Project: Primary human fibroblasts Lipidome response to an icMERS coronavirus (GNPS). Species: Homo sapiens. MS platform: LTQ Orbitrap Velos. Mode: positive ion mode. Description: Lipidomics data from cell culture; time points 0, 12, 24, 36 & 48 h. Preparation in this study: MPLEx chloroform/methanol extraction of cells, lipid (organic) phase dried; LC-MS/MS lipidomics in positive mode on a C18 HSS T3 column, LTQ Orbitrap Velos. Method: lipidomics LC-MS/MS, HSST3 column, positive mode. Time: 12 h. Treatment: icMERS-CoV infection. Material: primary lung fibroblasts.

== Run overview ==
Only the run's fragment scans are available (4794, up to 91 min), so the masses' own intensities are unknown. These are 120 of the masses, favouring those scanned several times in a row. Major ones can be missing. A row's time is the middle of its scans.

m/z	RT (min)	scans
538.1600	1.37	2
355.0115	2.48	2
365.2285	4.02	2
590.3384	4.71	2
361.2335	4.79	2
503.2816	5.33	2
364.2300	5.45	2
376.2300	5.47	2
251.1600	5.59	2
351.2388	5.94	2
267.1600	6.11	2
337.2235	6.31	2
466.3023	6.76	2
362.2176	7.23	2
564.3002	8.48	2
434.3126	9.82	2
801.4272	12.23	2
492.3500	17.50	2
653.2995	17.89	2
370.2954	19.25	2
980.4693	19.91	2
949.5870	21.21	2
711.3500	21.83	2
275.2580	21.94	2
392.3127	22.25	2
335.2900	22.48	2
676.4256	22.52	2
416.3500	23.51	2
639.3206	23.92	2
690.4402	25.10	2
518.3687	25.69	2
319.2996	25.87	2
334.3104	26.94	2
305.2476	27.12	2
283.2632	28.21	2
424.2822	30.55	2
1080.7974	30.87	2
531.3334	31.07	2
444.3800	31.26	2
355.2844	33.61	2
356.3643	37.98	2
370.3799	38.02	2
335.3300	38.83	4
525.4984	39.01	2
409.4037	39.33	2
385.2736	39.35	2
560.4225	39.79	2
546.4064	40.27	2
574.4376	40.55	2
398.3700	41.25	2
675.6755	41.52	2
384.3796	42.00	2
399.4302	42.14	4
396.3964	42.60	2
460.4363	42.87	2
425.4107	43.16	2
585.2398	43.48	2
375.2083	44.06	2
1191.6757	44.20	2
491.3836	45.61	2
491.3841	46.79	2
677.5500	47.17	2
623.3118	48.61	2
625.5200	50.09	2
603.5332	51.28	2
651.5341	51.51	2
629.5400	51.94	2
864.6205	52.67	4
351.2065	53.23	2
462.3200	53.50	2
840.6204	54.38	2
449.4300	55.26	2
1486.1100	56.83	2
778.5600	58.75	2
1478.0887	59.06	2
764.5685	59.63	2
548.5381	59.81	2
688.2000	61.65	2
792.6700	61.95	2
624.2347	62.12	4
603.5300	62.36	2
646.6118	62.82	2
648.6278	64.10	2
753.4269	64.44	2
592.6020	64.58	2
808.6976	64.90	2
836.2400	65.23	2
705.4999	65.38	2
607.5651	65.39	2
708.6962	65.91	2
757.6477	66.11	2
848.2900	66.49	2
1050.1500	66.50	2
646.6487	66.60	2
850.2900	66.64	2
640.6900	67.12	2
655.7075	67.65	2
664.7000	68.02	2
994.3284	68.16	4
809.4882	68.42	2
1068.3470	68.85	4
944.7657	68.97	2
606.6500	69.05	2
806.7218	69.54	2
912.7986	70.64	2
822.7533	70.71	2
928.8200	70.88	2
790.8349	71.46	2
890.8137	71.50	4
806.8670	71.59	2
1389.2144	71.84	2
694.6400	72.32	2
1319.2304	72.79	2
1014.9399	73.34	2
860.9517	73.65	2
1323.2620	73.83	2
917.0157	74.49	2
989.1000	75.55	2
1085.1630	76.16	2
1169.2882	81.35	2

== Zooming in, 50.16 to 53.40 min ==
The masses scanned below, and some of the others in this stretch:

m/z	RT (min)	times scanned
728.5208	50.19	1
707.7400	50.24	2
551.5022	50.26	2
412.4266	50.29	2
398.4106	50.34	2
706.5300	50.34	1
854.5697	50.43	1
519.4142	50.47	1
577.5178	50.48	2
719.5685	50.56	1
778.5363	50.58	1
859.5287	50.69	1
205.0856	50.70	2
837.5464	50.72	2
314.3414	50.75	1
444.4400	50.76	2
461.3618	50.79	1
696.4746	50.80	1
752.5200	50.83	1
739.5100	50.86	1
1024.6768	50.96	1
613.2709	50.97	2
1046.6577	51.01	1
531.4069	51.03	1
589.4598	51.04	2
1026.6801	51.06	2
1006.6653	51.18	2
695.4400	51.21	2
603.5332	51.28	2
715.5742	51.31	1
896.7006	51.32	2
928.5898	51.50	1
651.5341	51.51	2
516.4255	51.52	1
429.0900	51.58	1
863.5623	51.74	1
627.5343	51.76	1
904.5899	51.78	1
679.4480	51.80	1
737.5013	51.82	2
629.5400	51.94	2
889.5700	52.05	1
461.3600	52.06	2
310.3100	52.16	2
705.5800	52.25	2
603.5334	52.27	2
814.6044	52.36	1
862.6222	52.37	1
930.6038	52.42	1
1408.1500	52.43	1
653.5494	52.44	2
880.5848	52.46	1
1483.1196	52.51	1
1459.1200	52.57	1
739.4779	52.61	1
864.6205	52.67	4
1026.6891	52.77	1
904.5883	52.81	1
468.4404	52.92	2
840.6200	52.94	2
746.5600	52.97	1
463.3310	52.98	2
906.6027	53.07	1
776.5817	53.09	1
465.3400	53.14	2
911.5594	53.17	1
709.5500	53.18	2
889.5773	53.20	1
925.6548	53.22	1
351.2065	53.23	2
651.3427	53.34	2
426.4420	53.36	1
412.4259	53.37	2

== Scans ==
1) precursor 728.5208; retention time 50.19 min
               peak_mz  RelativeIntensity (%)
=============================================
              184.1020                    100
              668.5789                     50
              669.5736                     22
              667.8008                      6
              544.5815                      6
Tentative composition C40H75NO8P+. A better scan would help confirm this. Estimated probability 0.70.
Peak assignments: 544.5815 = C38H74N+

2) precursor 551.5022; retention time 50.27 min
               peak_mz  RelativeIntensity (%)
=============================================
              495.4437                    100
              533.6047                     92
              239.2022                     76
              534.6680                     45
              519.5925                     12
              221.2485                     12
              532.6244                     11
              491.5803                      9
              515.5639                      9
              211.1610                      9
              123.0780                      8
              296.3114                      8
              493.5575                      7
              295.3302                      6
Tentative composition C35H67O4+.

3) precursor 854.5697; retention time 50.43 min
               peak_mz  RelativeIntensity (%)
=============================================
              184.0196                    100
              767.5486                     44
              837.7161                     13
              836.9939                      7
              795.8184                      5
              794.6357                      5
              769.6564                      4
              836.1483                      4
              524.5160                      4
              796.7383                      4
Tentative composition C50H81NO8P+.

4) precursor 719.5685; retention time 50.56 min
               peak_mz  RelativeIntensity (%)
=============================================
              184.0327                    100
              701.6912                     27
Tentative composition C39H80N2O7P+. A better scan would help confirm this.

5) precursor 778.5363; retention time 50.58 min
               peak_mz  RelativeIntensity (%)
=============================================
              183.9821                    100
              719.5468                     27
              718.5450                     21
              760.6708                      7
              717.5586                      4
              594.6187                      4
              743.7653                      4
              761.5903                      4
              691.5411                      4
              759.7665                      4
Tentative composition C44H77NO8P+. A better scan would help confirm this. Much of the strong signal is not assigned to this ion.

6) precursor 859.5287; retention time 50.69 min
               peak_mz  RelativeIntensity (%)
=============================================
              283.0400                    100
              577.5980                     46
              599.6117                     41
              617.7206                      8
Tentative composition C43H81NaO13P+. A better scan would help confirm this.

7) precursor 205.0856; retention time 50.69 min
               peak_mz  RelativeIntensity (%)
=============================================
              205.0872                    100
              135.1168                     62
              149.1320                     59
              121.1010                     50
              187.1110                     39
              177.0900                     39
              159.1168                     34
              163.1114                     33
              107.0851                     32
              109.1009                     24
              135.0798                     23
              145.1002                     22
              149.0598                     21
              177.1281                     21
The ion is C12H13O3+. A better scan would help confirm this.

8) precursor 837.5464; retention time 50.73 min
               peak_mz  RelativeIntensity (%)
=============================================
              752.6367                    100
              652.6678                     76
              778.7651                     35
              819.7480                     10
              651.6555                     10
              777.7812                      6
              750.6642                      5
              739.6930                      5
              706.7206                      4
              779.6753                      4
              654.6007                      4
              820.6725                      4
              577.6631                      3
Tentative composition C43H82O13P+. This ion alone may not settle the call. Much of the strong signal is not assigned to this ion.

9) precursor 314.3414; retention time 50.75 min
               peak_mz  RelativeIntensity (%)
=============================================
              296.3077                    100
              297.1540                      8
Tentative composition C20H44NO+. A better scan would help confirm this. Estimated probability 0.64.

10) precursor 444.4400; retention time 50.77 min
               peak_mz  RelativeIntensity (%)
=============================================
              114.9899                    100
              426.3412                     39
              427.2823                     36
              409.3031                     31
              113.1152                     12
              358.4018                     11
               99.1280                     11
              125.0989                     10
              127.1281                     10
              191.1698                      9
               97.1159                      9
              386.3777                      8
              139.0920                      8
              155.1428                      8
Tentative composition C27H58NO3+. A better scan would help confirm this. Much of the strong signal is not assigned to this ion.

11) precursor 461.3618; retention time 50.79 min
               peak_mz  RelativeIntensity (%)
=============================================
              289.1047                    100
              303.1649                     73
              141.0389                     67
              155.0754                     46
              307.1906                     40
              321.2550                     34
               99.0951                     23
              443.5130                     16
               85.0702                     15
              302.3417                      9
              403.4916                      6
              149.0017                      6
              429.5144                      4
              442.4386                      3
The ion is C29H49O4+. A better scan would help confirm this. Much of the strong signal is not assigned to this ion.

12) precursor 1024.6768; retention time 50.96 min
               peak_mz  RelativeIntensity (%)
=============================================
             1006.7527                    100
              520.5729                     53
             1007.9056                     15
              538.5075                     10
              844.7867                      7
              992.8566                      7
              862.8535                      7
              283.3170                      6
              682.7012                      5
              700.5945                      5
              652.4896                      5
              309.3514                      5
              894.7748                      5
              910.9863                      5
Tentative composition C52H98NO18+. Much of the strong signal is not assigned to this ion.

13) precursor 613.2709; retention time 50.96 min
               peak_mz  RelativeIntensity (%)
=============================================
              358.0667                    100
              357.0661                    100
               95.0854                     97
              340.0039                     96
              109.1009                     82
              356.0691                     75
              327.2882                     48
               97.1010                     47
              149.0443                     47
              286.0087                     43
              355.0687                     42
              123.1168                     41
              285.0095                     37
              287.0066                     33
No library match. No confident formula. Fragments with one fitting formula: 123.1168 C9H15+, 109.1009 C8H13+, 97.1010 C7H13+, 95.0854 C7H11+.

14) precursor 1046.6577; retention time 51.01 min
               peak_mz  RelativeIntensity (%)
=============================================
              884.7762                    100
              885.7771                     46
Tentative composition C52H97NNaO18+. A better scan would help confirm this.

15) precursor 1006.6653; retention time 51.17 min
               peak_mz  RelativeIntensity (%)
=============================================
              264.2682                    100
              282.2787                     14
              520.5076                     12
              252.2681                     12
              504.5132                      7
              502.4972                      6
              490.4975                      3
Likely formula C52H97NO18 ([M+H-H2O]+, ion C52H96NO17+). Estimated probability 0.98.
Structure candidates for C52H97NO18 [M+H-H2O]+, most likely first: CCCCCCCCCCCCCC=CC(O)C(COC1OC(CO)C(OC2OC(CO)C(OC3OC(CO)C(O)C(O)C3O)C(O)C2O)C(O)C1O)NC(=O)CCCCCCCCCCCCCCC 0.24; iGb3Cer d18:1/16:0, CCCCCCCCCCCCCC=CC(O)C(COC1OC(CO)C(OC2OC(CO)C(O)C(OC3OC(CO)C(O)C(O)C3O)C2O)C(O)C1O)NC(=O)CCCCCCCCCCCCCCC 0.06; CCCCCCCCCCCCCC=CC(O)C(COC1OC(COC2OC(COC3OC(CO)C(O)C(O)C3O)C(O)C(O)C2O)C(O)C(O)C1O)NC(=O)CCCCCCCCCCCCCCC 0.04; something else 0.66
Peak assignments: 252.2681 = C17H34N+; 264.2682 = C18H34N+; 282.2787 = C18H36NO+; 502.4972 = C34H64NO+; 504.5132 = C34H66NO+

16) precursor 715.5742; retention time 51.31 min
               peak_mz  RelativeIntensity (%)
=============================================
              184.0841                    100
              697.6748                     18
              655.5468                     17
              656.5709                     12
Tentative composition C40H80N2O6P+. Estimated probability 0.51.
Peak assignments: 184.0841 = C8H12N2O3+•; 656.5709 = C39H79NO4P+

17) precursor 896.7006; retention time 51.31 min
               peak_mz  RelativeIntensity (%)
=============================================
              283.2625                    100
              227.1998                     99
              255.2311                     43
Tentatively CCCCCCCCCCCCCCCC(=O)OCCOCCOCCOCCOCCOCCOCCOCCOCCOCCOC(=O)CCCCCCCCCCC or a related isomer (C48H94O13, [M+NH4]+). Estimated probability 0.62.
Peak assignments: 227.1998 = C14H27O2+; 255.2311 = C16H31O2+; 283.2625 = C18H35O2+

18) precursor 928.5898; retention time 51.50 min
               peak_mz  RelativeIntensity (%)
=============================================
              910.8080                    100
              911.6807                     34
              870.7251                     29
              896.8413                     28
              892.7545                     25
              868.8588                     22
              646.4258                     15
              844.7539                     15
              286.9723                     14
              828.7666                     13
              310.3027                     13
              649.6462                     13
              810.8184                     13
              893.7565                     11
Tentative composition C49H87NO13P+. Much of the strong signal is not assigned to this ion.

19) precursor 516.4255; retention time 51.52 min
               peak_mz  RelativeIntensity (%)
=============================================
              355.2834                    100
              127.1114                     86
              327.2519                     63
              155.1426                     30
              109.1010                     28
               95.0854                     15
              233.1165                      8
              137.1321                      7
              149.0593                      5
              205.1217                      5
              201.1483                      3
Likely formula C29H54O6 ([M+NH4]+, ion C29H58NO6+). Estimated probability 0.95.
Peak assignments: 95.0854 = C7H11+; 109.1010 = C8H13+; 127.1114 = C8H15O+; 137.1321 = C10H17+; 149.0593 = C9H9O2+; 155.1426 = C10H19O+; 205.1217 = C13H17O2+; 233.1165 = C14H17O3+; 327.2519 = C19H35O4+; 355.2834 = C21H39O4+

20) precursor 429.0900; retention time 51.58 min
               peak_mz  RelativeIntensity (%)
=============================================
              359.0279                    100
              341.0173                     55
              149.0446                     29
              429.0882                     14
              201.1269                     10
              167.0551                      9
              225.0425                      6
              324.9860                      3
Likely siloxane background ion. Estimated probability 0.95.

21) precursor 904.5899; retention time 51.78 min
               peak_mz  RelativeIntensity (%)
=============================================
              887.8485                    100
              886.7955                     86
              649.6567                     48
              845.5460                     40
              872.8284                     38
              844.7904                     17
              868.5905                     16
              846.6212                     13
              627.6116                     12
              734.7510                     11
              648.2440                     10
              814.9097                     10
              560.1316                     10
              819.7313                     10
Tentative composition C47H87NO13P+. Much of the strong signal is not assigned to this ion.

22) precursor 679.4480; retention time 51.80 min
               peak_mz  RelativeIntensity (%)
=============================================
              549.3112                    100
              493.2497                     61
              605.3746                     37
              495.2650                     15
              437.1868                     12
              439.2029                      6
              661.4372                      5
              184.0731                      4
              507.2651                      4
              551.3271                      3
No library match. Candidate ion formulas, none certain: C42H64O5P+, score 0.23.

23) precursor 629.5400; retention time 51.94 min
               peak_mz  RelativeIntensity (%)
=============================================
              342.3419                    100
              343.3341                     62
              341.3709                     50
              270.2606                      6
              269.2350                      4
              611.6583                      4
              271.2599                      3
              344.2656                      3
Tentative composition C41H71O4+. What was isolated is the M+2 isotope of that ion.

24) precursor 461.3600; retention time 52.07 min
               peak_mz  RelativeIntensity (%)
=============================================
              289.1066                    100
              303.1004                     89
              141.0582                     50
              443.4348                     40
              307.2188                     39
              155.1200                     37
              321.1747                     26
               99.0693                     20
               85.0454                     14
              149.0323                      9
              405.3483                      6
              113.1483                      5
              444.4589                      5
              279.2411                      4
The ion is C29H49O4+. A better scan would help confirm this. Much of the strong signal is not assigned to this ion.

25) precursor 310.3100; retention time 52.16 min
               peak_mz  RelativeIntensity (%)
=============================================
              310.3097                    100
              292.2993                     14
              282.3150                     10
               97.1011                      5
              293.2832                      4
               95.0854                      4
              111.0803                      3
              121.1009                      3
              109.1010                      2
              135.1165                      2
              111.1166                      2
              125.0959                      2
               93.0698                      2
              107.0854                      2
The ion is C20H40NO+. Estimated probability 1.00.
Peak assignments: 93.0698 = C7H9+; 95.0854 = C7H11+; 97.1011 = C7H13+; 107.0854 = C8H11+; 109.1010 = C8H13+; 111.0803 = C7H11O+; 111.1166 = C8H15+; 121.1009 = C9H13+; 125.0959 = C8H13O+; 135.1165 = C10H15+; 282.3150 = C19H40N+; 292.2993 = C20H38N+; 293.2832 = C20H37O+; 310.3097 = precursor

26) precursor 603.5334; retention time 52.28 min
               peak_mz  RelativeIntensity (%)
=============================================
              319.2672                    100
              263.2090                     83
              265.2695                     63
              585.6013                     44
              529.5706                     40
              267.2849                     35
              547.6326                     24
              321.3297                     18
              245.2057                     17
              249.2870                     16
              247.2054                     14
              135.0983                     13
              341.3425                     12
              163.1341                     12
Tentative composition C39H71O4+.

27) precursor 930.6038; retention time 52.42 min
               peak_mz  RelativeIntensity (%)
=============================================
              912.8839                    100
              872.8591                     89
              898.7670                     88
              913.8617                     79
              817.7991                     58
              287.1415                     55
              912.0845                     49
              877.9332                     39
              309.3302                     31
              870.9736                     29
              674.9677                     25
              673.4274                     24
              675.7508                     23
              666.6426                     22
Tentative composition C49H89NO13P+. This ion alone may not settle the call. Much of the strong signal is not assigned to this ion.

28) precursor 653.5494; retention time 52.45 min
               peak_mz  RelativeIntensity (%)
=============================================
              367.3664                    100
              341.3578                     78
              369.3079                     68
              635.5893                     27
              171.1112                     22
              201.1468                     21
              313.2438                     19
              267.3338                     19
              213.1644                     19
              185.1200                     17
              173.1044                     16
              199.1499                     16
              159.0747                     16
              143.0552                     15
The ion is C43H73O4+. A better scan would help confirm this.

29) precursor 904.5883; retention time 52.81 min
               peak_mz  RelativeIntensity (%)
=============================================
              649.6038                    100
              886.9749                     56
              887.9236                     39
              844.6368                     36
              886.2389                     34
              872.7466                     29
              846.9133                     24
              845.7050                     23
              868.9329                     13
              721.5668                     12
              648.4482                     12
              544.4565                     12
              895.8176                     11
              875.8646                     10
A weak lead: PI 38:4, C47H83O13P, [M+NH4]+.

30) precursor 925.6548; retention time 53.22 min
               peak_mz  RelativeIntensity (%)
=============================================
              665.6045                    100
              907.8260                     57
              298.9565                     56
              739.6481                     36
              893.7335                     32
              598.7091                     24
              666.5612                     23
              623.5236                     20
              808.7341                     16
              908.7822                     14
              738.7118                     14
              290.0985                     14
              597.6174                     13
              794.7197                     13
Tentative composition C60H85N4O4+. This ion alone may not settle the call.

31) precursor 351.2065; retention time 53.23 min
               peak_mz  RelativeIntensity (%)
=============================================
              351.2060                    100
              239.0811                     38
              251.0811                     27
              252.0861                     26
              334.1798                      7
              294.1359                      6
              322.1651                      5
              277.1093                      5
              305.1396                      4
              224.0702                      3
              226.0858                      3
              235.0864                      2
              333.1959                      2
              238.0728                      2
[M+H]+ of C22H26N2O2; probably 1,4-Bis(butylamino)anthracene-9,10-dione, CCCCNc1ccc(NCCCC)c2c1C(=O)c1ccccc1C2=O or a near isomer. Estimated probability 0.82. Likely class: Anthracenes.
Structure candidates for C22H26N2O2 [M+H]+, most likely first: 1,4-Bis(butylamino)anthracene-9,10-dione, CCCCNc1ccc(NCCCC)c2c1C(=O)c1ccccc1C2=O 0.17; 1-amino-4-(octylamino)anthracene-9,10-dione, CCCCCCCCNc1ccc(N)c2c1C(=O)c1ccccc1C2=O 0.16; something else 0.67
Peak assignments: 224.0702 = C14H10NO2+; 226.0858 = C14H12NO2+; 235.0864 = C15H11N2O+; 239.0811 = C14H11N2O2+; 251.0811 = C15H11N2O2+; 277.1093 = C18H15NO2+•; 294.1359 = C18H18N2O2+•; 305.1396 = C20H19NO2+•; 322.1651 = C20H22N2O2+•; 333.1959 = C22H25N2O+; 334.1798 = C22H24NO2+; 351.2060 = precursor

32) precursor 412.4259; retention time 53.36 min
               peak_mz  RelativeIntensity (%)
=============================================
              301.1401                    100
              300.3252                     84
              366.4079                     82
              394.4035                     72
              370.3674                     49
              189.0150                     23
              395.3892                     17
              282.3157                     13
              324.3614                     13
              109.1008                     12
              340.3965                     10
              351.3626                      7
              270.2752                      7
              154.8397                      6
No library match. No confident formula. Fragments with one fitting formula: 109.1008 C8H13+.

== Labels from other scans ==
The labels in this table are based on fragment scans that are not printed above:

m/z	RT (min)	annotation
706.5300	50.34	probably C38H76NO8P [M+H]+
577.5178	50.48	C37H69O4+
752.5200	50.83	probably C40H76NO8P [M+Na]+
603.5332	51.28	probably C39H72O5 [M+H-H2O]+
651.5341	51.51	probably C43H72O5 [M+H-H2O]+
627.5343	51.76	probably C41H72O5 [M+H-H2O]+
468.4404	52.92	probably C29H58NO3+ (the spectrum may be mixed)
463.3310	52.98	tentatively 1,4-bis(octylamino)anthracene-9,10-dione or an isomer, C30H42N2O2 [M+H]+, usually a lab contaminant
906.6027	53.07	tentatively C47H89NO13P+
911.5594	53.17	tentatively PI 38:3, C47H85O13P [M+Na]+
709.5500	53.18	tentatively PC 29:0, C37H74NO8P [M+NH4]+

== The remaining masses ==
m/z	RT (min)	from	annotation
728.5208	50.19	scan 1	tentatively C40H75NO8P+
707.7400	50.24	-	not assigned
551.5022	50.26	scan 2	tentatively C35H67O4+
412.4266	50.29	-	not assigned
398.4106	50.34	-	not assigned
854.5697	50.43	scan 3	tentatively C50H81NO8P+
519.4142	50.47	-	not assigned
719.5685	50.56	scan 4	tentatively C39H80N2O7P+
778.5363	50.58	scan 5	tentatively C44H77NO8P+ (the spectrum may be mixed)
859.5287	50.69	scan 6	tentatively C43H81NaO13P+
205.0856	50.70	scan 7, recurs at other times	probably C12H13O3+ (perhaps background, or a peak's tail)
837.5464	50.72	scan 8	tentatively C43H82O13P+ (the spectrum may be mixed)
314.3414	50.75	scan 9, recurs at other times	tentatively C20H44NO+ (perhaps background, or a peak's tail)
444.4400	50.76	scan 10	tentatively C27H58NO3+ (the spectrum may be mixed)
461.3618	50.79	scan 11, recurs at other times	probably C29H49O4+ (the spectrum may be mixed) (perhaps background, or a peak's tail)
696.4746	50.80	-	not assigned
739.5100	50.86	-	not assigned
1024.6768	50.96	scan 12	tentatively C52H98NO18+ (the spectrum may be mixed)
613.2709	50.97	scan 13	not assigned
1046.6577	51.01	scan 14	tentatively C52H97NNaO18+
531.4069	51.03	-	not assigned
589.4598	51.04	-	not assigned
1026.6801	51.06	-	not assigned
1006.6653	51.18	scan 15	probably C52H97NO18 [M+H-H2O]+
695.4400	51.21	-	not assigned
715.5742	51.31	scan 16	tentatively C40H80N2O6P+
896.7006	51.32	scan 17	tentatively CCCCCCCCCCCCCCCC(=O)OCCOCCOCCOCCOCCOCCOCCOCCOCCOCCOC(=O)CCCCCCCCCCC or an isomer, C48H94O13 [M+NH4]+, usually a lab contaminant
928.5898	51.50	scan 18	tentatively C49H87NO13P+ (the spectrum may be mixed)
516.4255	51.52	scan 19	probably C29H54O6 [M+NH4]+
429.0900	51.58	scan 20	probably a siloxane background ion
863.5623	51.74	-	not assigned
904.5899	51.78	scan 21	tentatively C47H87NO13P+ (the spectrum may be mixed)
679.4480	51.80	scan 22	not assigned
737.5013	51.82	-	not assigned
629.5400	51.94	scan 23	perhaps an isotope peak of C41H71O4+
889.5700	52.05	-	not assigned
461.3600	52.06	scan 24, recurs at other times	probably C29H49O4+ (the spectrum may be mixed) (perhaps background, or a peak's tail)
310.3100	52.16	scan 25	C20H40NO+
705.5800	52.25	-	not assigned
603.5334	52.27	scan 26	tentatively C39H71O4+
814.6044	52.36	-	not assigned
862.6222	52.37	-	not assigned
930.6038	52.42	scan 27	tentatively C49H89NO13P+ (the spectrum may be mixed)
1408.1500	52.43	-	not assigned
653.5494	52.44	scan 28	probably C43H73O4+
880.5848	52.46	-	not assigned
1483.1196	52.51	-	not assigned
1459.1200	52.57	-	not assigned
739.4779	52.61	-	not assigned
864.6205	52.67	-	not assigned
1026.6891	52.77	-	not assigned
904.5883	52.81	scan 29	tentatively PI 38:4, C47H83O13P [M+NH4]+
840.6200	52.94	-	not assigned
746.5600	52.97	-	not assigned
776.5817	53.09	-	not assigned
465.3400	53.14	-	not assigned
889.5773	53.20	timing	probably [M+H]+ of the molecule that gives 911.5594 (tentatively PI 38:3)
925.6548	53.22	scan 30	tentatively C60H85N4O4+
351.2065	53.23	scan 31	likely 1,4-Bis(butylamino)anthracene-9,10-dione or an isomer, C22H26N2O2 [M+H]+, usually a lab contaminant
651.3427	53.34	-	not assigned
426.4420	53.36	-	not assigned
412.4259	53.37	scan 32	not assigned

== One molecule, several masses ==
- At 53.17 min, 2 masses probably come from one molecule, tentatively PI 38:3 (C47H85O13P): 911.5594 [M+Na]+ and 889.5773 [M+H]+.